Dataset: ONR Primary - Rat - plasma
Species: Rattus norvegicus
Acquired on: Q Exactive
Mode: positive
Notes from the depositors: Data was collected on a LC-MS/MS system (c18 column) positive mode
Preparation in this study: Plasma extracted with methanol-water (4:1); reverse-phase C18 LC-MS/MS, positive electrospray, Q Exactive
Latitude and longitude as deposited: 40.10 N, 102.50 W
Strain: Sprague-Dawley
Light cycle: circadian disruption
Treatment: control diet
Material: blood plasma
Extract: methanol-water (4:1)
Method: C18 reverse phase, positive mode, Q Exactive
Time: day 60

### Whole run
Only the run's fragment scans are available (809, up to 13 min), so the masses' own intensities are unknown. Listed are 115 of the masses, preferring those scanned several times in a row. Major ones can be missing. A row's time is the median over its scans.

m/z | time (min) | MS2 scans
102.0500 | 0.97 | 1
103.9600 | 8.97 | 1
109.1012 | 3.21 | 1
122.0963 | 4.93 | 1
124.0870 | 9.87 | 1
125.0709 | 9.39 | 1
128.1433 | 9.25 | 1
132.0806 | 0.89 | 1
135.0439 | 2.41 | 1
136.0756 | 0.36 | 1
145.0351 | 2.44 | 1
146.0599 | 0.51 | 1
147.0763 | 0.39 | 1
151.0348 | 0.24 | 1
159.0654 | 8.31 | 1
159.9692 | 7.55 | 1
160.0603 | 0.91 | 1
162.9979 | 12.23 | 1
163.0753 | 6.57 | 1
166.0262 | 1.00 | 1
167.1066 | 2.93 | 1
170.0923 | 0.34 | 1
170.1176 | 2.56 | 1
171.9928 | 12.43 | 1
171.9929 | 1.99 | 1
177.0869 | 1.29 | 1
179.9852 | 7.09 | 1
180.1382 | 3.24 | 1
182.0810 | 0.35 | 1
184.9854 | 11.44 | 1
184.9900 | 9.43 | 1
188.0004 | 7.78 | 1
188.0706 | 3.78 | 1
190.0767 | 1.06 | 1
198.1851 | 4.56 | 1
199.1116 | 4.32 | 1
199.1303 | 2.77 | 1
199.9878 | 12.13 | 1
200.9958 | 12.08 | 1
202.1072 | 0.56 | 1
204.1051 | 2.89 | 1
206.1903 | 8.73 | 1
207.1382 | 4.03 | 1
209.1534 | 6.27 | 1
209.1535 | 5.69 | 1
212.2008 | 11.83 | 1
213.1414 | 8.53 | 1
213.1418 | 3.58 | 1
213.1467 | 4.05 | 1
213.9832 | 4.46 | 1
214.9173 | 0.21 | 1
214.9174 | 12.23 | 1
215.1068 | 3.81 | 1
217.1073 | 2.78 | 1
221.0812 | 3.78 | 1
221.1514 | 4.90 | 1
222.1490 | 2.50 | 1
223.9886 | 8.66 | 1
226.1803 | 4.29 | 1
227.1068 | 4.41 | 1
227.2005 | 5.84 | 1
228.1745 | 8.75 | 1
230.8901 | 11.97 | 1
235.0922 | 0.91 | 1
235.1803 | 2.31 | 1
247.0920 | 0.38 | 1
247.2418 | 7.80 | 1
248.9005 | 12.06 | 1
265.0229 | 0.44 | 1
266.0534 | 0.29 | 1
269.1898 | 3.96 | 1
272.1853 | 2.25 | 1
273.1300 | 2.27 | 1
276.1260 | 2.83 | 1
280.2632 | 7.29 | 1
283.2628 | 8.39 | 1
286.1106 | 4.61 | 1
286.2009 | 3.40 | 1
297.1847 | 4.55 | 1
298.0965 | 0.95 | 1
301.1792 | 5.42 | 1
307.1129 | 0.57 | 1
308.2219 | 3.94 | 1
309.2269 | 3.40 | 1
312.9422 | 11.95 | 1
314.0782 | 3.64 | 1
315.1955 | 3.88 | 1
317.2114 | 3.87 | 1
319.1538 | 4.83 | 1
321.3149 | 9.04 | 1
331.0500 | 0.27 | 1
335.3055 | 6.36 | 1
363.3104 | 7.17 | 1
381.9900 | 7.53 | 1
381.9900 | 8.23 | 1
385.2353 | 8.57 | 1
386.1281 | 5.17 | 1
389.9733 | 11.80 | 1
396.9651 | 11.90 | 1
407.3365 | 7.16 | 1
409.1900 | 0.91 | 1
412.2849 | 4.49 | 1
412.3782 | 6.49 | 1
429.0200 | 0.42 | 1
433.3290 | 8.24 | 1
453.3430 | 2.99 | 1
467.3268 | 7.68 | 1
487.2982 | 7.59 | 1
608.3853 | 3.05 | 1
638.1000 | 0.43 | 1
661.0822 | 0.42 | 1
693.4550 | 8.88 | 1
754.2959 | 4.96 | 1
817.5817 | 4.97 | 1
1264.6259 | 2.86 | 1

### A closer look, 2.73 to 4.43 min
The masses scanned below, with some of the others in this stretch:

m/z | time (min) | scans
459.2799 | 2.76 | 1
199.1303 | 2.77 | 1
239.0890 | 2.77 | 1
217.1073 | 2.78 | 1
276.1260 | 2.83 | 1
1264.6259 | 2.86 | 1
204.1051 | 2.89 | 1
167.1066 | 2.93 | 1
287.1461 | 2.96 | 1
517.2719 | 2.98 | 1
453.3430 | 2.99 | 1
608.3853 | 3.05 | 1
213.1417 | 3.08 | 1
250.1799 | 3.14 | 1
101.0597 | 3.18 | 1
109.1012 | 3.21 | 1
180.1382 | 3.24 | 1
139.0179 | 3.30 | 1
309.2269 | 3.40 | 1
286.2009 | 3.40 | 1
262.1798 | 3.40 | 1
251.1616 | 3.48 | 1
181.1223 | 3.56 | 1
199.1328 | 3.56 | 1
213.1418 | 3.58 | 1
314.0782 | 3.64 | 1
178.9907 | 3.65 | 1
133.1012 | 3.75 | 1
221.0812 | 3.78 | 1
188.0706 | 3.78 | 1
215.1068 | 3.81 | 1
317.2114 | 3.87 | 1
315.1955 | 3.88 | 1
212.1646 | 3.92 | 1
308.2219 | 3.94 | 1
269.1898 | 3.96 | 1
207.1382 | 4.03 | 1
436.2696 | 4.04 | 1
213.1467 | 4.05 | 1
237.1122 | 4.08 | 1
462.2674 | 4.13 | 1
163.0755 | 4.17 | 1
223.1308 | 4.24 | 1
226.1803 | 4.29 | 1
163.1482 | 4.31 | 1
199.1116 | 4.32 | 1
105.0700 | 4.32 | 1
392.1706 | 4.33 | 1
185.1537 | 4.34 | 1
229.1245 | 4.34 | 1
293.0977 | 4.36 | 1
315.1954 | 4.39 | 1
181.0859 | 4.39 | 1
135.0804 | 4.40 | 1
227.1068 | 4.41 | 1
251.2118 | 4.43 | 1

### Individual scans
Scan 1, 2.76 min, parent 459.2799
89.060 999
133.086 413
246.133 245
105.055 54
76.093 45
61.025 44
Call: [M+H]+ of C20H42O11, probably decaethylene glycol, OCCOCCOCCOCCOCCOCCOCCOCCOCCOCCO. Likely class: Organooxygen compounds.
Peak formulas, by exact mass:
  89.060 C4H9O2+ (piece *CCOCCO)
  105.055 C4H9O3+ (piece *OCCOCCO)
  133.086 C6H13O3+ (piece *CCOCCOCCO)
Ranked candidates for C20H42O11 [M+H]+:
  0.88 decaethylene glycol, OCCOCCOCCOCCOCCOCCOCCOCCOCCOCCO
  0.12 not listed

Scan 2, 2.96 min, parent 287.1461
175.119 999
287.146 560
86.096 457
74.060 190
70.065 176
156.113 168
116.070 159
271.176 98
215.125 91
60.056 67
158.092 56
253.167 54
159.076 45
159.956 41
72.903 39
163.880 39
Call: By mass alone: 158.092 C6H12N3O2+, 156.113 C7H14N3O+, 116.070 C5H10NO2+, 86.096 C5H12N+, 74.060 C3H8NO+, 70.065 C4H8N+. Formula candidates: C10H19N6O4+, score 0.40. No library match.

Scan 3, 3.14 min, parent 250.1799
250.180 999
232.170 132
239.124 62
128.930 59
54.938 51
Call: Ion formula C15H24NO2+; adduct and structure open.

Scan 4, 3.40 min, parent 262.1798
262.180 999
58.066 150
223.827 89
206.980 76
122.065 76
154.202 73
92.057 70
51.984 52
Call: Ion formula probably C16H24NO2+.

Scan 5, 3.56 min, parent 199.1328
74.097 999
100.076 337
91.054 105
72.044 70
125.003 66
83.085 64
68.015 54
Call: Ion formula probably C11H19O3+. This ion alone may not settle the call. Much of the strong signal is not assigned to this ion.

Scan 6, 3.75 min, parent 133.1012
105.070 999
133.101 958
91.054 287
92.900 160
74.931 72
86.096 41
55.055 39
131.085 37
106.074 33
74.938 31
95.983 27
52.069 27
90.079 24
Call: Ion formula C10H13+; adduct and structure open.
Peak formulas, by exact mass:
  91.054 C7H7+ (loss of C3H6)
  105.070 C8H9+ (loss of C2H4)
  133.101 precursor

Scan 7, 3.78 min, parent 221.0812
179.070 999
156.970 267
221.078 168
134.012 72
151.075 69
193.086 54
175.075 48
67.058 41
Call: Losses from the precursor: C2H2O to 179.070. Formula candidates: C12H13O4+, score 0.82. Assuming C12H13O4+: assigned product ions: 193.086 C11H13O3+, 179.070 C10H11O3+, 175.075 C11H11O2+, 151.075 C9H11O2+. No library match.

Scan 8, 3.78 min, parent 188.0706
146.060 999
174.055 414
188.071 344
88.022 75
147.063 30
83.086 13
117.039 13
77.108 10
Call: Ion formula C11H10NO2+; adduct and structure open.
Peak formulas, by exact mass:
  146.060 C9H8NO+ (loss of C2H2O)
  174.055 C10H8NO2+ (loss of CH2)
  188.071 precursor

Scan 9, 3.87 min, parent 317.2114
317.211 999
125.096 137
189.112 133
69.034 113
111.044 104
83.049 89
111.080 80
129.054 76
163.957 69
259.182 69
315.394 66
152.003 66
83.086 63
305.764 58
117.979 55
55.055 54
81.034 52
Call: Ion formula probably C20H29O3+.
Peak formulas, by exact mass:
  55.055 C4H7+
  69.034 C4H5O+
  81.034 C5H5O+
  83.049 C5H7O+
  83.086 C6H11+
  111.044 C6H7O2+
  111.080 C7H11O+
  125.096 C8H13O+
  129.054 C6H9O3+
  317.211 precursor

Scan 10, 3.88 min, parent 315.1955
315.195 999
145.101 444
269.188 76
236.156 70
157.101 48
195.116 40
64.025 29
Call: Ion formula C20H27O3+; adduct and structure open.
Peak formulas, by exact mass:
  145.101 C11H13+
  157.101 C12H13+
  195.116 C15H15+
  236.156 C18H20+•
  315.195 precursor

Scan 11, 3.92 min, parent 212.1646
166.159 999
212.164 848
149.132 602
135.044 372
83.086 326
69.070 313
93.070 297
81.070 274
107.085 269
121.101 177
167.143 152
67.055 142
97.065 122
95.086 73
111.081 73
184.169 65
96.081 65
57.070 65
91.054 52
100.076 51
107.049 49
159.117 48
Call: Ion formula C12H22NO2+; adduct and structure open.
Peak formulas, by exact mass:
  57.070 C4H9+
  67.055 C5H7+
  69.070 C5H9+
  81.070 C6H9+
  83.086 C6H11+
  91.054 C7H7+
  93.070 C7H9+
  95.086 C7H11+
  96.081 C6H10N+
  97.065 C6H9O+
  100.076 C5H10NO+
  107.049 C7H7O+
  107.085 C8H11+
  111.081 C7H11O+
  121.101 C9H13+ (loss of C3H9NO2)
  149.132 C11H17+ (loss of CH5NO2)
  159.117 C12H15+ (loss of 2 H2O + NH3)
  166.159 C11H20N+ (loss of CH2O2)
  167.143 C11H19O+ (loss of CH3NO)
  184.169 C11H22NO+ (loss of CO)
  212.164 precursor

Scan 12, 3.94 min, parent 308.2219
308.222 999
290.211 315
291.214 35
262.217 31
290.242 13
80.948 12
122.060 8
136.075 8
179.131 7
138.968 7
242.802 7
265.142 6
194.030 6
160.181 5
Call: Ion C18H30NO3+, likely [M+H]+ of C18H29NO3; structure open.
Peak formulas, by exact mass:
  262.217 C17H28NO+ (loss of CH2O2)
  290.211 C18H28NO2+ (loss of H2O)
  308.222 precursor
Ranked candidates for C18H29NO3 [M+H]+:
  0.06 1-hydroxy-12-(5-hydroxy-6-methylpyridin-2-yl)dodecan-6-one, Cc1nc(CCCCCCC(=O)CCCCCO)ccc1O
  0.04 12-(4-hydroxyanilino)dodecanoic acid, O=C(O)CCCCCCCCCCCNc1ccc(O)cc1
  0.03 O=C(O)CC1(CN2CC3(CCCCC3)CC2=O)CCCCC1
  0.87 not listed

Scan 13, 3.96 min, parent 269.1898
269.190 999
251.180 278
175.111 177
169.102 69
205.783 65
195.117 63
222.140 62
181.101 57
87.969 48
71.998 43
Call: Ion formula C19H25O+; adduct and structure open.
Peak formulas, by exact mass:
  169.102 C13H13+
  175.111 C12H15O+ (loss of C7H10)
  181.101 C14H13+ (loss of C5H12O)
  195.117 C15H15+ (loss of C4H10O)
  222.140 C17H18+•
  251.180 C19H23+ (loss of H2O)
  269.190 precursor

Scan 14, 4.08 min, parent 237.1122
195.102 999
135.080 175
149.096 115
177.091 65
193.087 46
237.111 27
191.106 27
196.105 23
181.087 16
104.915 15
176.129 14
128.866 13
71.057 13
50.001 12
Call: Ion C13H17O4+, likely [M+H]+ of C13H16O4; structure open.
Peak formulas, by exact mass:
  135.080 C9H11O+
  149.096 C10H13O+ (loss of C3H4O3)
  177.091 C11H13O2+ (loss of C2H4O2)
  193.087 C11H13O3+ (loss of C2H4O)
  195.102 C11H15O3+ (loss of C2H2O)
  237.111 precursor

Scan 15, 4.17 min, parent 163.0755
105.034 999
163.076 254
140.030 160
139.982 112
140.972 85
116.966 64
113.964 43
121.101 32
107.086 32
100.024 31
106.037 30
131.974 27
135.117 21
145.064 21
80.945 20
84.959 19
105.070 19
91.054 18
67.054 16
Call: Ion formula C10H11O2+; adduct and structure open.
Peak formulas, by exact mass:
  105.034 C7H5O+ (loss of C3H6O)
  163.076 precursor
Ranked candidates:
  0.05 3-hydroxypropyl benzoate, O=C(OCCCO)c1ccccc1 as [M+H-H2O]+
  0.05 Benzoylacetone, CC(=O)CC(=O)c1ccccc1 as [M+H]+
  0.04 Allyl benzoate, C=CCOC(=O)c1ccccc1 as [M+H]+
  0.86 not listed

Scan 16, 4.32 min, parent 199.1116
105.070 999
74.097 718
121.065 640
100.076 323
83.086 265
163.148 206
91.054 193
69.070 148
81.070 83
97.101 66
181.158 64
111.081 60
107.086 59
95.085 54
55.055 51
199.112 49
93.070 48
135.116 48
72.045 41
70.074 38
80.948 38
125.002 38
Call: Ion formula probably C14H15O+.
Peak formulas, by exact mass:
  55.055 C4H7+
  69.070 C5H9+
  81.070 C6H9+
  83.086 C6H11+
  91.054 C7H7+
  93.070 C7H9+
  95.085 C7H11+
  105.070 C8H9+ (loss of C6H6O)
  107.086 C8H11+ (loss of C6H4O)
  111.081 C7H11O+ (loss of C7H4)
  121.065 C8H9O+ (loss of C6H6)
  199.112 precursor
Ranked candidates for C14H14O [M+H]+:
  0.13 6-(1-phenylethyl)cyclohexa-2,4-dien-1-one, CC(c1ccccc1)C1C=CC=CC1=O
  0.08 4-methyl-3-phenylcyclohexa-1,5-diene-1-carbaldehyde, CC1C=CC(C=O)=CC1c1ccccc1
  0.05 4-Phenethylphenol, Oc1ccc(CCc2ccccc2)cc1
  0.74 not listed

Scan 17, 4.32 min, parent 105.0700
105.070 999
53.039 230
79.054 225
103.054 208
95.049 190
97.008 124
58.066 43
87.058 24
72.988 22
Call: Ion formula C8H9+; adduct and structure open.

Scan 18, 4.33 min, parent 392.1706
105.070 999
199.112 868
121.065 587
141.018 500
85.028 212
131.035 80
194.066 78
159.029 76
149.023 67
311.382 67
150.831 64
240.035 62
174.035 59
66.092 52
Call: Ion C20H26NO7+, likely [M+NH4]+ of C20H22O7; structure open.
Peak formulas, by exact mass:
  85.028 C4H5O2+
  105.070 C8H9+
  121.065 C8H9O+
  131.035 C5H7O4+
  141.018 C6H5O4+
  149.023 C8H5O3+
  159.029 C6H7O5+
  194.066 C6H12NO6+
  199.112 C14H15O+
Ranked candidates for C20H22O7 [M+NH4]+:
  0.07 O=C(O)C1OC(Oc2ccc(CCc3ccccc3)cc2)C(O)C(O)C1O (in silico)
  0.06 O=C(O)C1OC(Oc2ccccc2CCc2ccccc2)C(O)C(O)C1O (in silico)
  0.87 not listed

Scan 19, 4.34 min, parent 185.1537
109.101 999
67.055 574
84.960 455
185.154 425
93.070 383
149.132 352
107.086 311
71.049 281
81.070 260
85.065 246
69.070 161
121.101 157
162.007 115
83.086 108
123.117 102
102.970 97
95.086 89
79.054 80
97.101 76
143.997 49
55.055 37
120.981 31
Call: Ion formula C11H21O2+; adduct and structure open.
Peak formulas, by exact mass:
  67.055 C5H7+
  69.070 C5H9+
  71.049 C4H7O+
  79.054 C6H7+
  81.070 C6H9+
  83.086 C6H11+
  85.065 C5H9O+
  93.070 C7H9+
  95.086 C7H11+ (loss of C4H10O2)
  97.101 C7H13+ (loss of C4H8O2)
  107.086 C8H11+
  109.101 C8H13+ (loss of C3H8O2)
  121.101 C9H13+
  123.117 C9H15+ (loss of C2H6O2)
  149.132 C11H17+ (loss of 2 H2O)
  185.154 precursor
Ranked candidates:
  0.11 undecane-2,10-dione, CC(=O)CCCCCCCC(C)=O as [M+H]+
  0.04 4,6-dihydroxy-9-methyldecan-2-one, CC(=O)CC(O)CC(O)CCC(C)C as [M+H-H2O]+
  0.85 not listed

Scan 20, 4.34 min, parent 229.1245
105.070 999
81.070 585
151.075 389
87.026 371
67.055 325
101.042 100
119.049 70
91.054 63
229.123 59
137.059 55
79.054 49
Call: Ion formula probably C12H21O2S+. A better scan would help confirm this.
Peak formulas, by exact mass:
  67.055 C5H7+
  79.054 C6H7+
  81.070 C6H9+
  87.026 C4H7S+
  91.054 C7H7+
  101.042 C5H9S+
  105.070 C8H9+
  119.049 C8H7O+
  137.059 C8H9O2+
  151.075 C9H11O2+
  229.123 precursor

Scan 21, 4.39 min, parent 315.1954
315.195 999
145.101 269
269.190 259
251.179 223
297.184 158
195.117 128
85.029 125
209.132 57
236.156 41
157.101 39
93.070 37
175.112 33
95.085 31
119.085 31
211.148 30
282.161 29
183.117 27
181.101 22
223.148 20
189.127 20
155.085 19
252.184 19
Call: Ion formula C20H27O3+; adduct and structure open.
Peak formulas, by exact mass:
  85.029 C4H5O2+
  93.070 C7H9+
  95.085 C7H11+
  119.085 C9H11+
  145.101 C11H13+
  155.085 C12H11+
  157.101 C12H13+
  175.112 C12H15O+
  181.101 C14H13+
  183.117 C14H15+
  189.127 C13H17O+
  195.117 C15H15+
  209.132 C16H17+
  211.148 C16H19+
  223.148 C17H19+ (loss of C3H8O3)
  236.156 C18H20+•
  251.179 C19H23+ (loss of CH2O2 + H2O)
  269.190 C19H25O+ (loss of CH2O2)
  282.161 C19H22O2+•
  297.184 C20H25O2+ (loss of H2O)
  315.195 precursor

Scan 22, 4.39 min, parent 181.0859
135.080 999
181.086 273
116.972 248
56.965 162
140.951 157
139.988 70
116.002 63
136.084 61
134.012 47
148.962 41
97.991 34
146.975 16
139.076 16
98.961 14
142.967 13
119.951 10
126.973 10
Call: Ion C10H13O3+, likely [M+H]+ of C10H12O3; structure open.
Peak formulas, by exact mass:
  135.080 C9H11O+ (loss of CH2O2)
  181.086 precursor

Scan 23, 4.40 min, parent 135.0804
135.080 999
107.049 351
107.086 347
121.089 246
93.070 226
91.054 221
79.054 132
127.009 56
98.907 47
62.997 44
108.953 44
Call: Ion formula C9H11O+; adduct and structure open.
Peak formulas, by exact mass:
  79.054 C6H7+ (loss of C3H4O)
  91.054 C7H7+ (loss of C2H4O)
  93.070 C7H9+ (loss of C2H2O)
  107.049 C7H7O+ (loss of C2H4)
  107.086 C8H11+ (loss of CO)
  135.080 precursor

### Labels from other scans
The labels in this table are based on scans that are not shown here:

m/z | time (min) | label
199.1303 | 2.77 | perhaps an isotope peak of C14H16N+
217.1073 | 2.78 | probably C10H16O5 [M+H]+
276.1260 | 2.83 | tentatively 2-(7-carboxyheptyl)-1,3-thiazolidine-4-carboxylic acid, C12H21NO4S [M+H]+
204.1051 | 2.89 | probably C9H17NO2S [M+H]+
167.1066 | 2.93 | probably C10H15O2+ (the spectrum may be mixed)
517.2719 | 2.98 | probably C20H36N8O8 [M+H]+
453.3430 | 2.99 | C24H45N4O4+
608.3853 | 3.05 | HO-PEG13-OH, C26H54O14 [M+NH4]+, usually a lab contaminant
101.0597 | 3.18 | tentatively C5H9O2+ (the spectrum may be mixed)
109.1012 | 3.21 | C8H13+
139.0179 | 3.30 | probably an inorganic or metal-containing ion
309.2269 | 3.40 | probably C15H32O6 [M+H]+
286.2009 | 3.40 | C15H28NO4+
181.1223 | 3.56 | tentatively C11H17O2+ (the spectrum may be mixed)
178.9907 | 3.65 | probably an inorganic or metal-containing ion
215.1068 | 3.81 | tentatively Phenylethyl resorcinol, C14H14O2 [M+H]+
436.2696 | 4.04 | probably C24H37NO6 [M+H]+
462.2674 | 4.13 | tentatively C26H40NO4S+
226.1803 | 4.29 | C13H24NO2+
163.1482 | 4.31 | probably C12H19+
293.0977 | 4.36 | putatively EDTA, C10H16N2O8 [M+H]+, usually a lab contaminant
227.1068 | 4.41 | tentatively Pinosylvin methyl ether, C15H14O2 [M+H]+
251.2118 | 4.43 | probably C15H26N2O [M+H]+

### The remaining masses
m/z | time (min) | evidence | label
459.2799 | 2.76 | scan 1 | likely decaethylene glycol, C20H42O11 [M+H]+, usually a lab contaminant
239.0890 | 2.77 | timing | probably [M+Na]+ of the molecule that gives 217.1073 (C10H16O5)
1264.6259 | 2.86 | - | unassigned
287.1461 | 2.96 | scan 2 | unassigned
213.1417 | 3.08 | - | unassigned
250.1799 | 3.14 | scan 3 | probably C15H24NO2+
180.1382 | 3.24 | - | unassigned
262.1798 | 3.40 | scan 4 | tentatively C16H24NO2+
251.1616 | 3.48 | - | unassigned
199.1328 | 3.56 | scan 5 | tentatively C11H19O3+ (the spectrum may be mixed)
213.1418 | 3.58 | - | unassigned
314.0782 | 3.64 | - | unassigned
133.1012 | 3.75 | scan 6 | C10H13+
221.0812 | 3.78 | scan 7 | unassigned
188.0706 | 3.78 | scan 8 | C11H10NO2+
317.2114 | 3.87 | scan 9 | tentatively C20H29O3+
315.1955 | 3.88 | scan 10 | C20H27O3+
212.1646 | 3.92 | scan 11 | C12H22NO2+
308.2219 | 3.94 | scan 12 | probably C18H29NO3 [M+H]+
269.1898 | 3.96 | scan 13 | C19H25O+
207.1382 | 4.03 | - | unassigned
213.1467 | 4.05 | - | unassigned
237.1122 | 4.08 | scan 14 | probably C13H16O4 [M+H]+
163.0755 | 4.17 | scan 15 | C10H11O2+
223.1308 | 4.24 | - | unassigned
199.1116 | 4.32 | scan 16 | tentatively C14H15O+
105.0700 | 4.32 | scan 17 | probably C8H9+
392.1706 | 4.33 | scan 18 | probably C20H22O7 [M+NH4]+
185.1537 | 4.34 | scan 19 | C11H21O2+
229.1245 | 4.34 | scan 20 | tentatively C12H21O2S+
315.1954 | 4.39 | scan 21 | C20H27O3+
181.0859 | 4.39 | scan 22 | probably C10H12O3 [M+H]+
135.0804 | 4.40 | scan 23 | C9H11O+

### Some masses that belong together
- At 2.78 min, 2 masses probably come from one molecule, C10H16O5: 217.1073 [M+H]+ and 239.0890 [M+Na]+.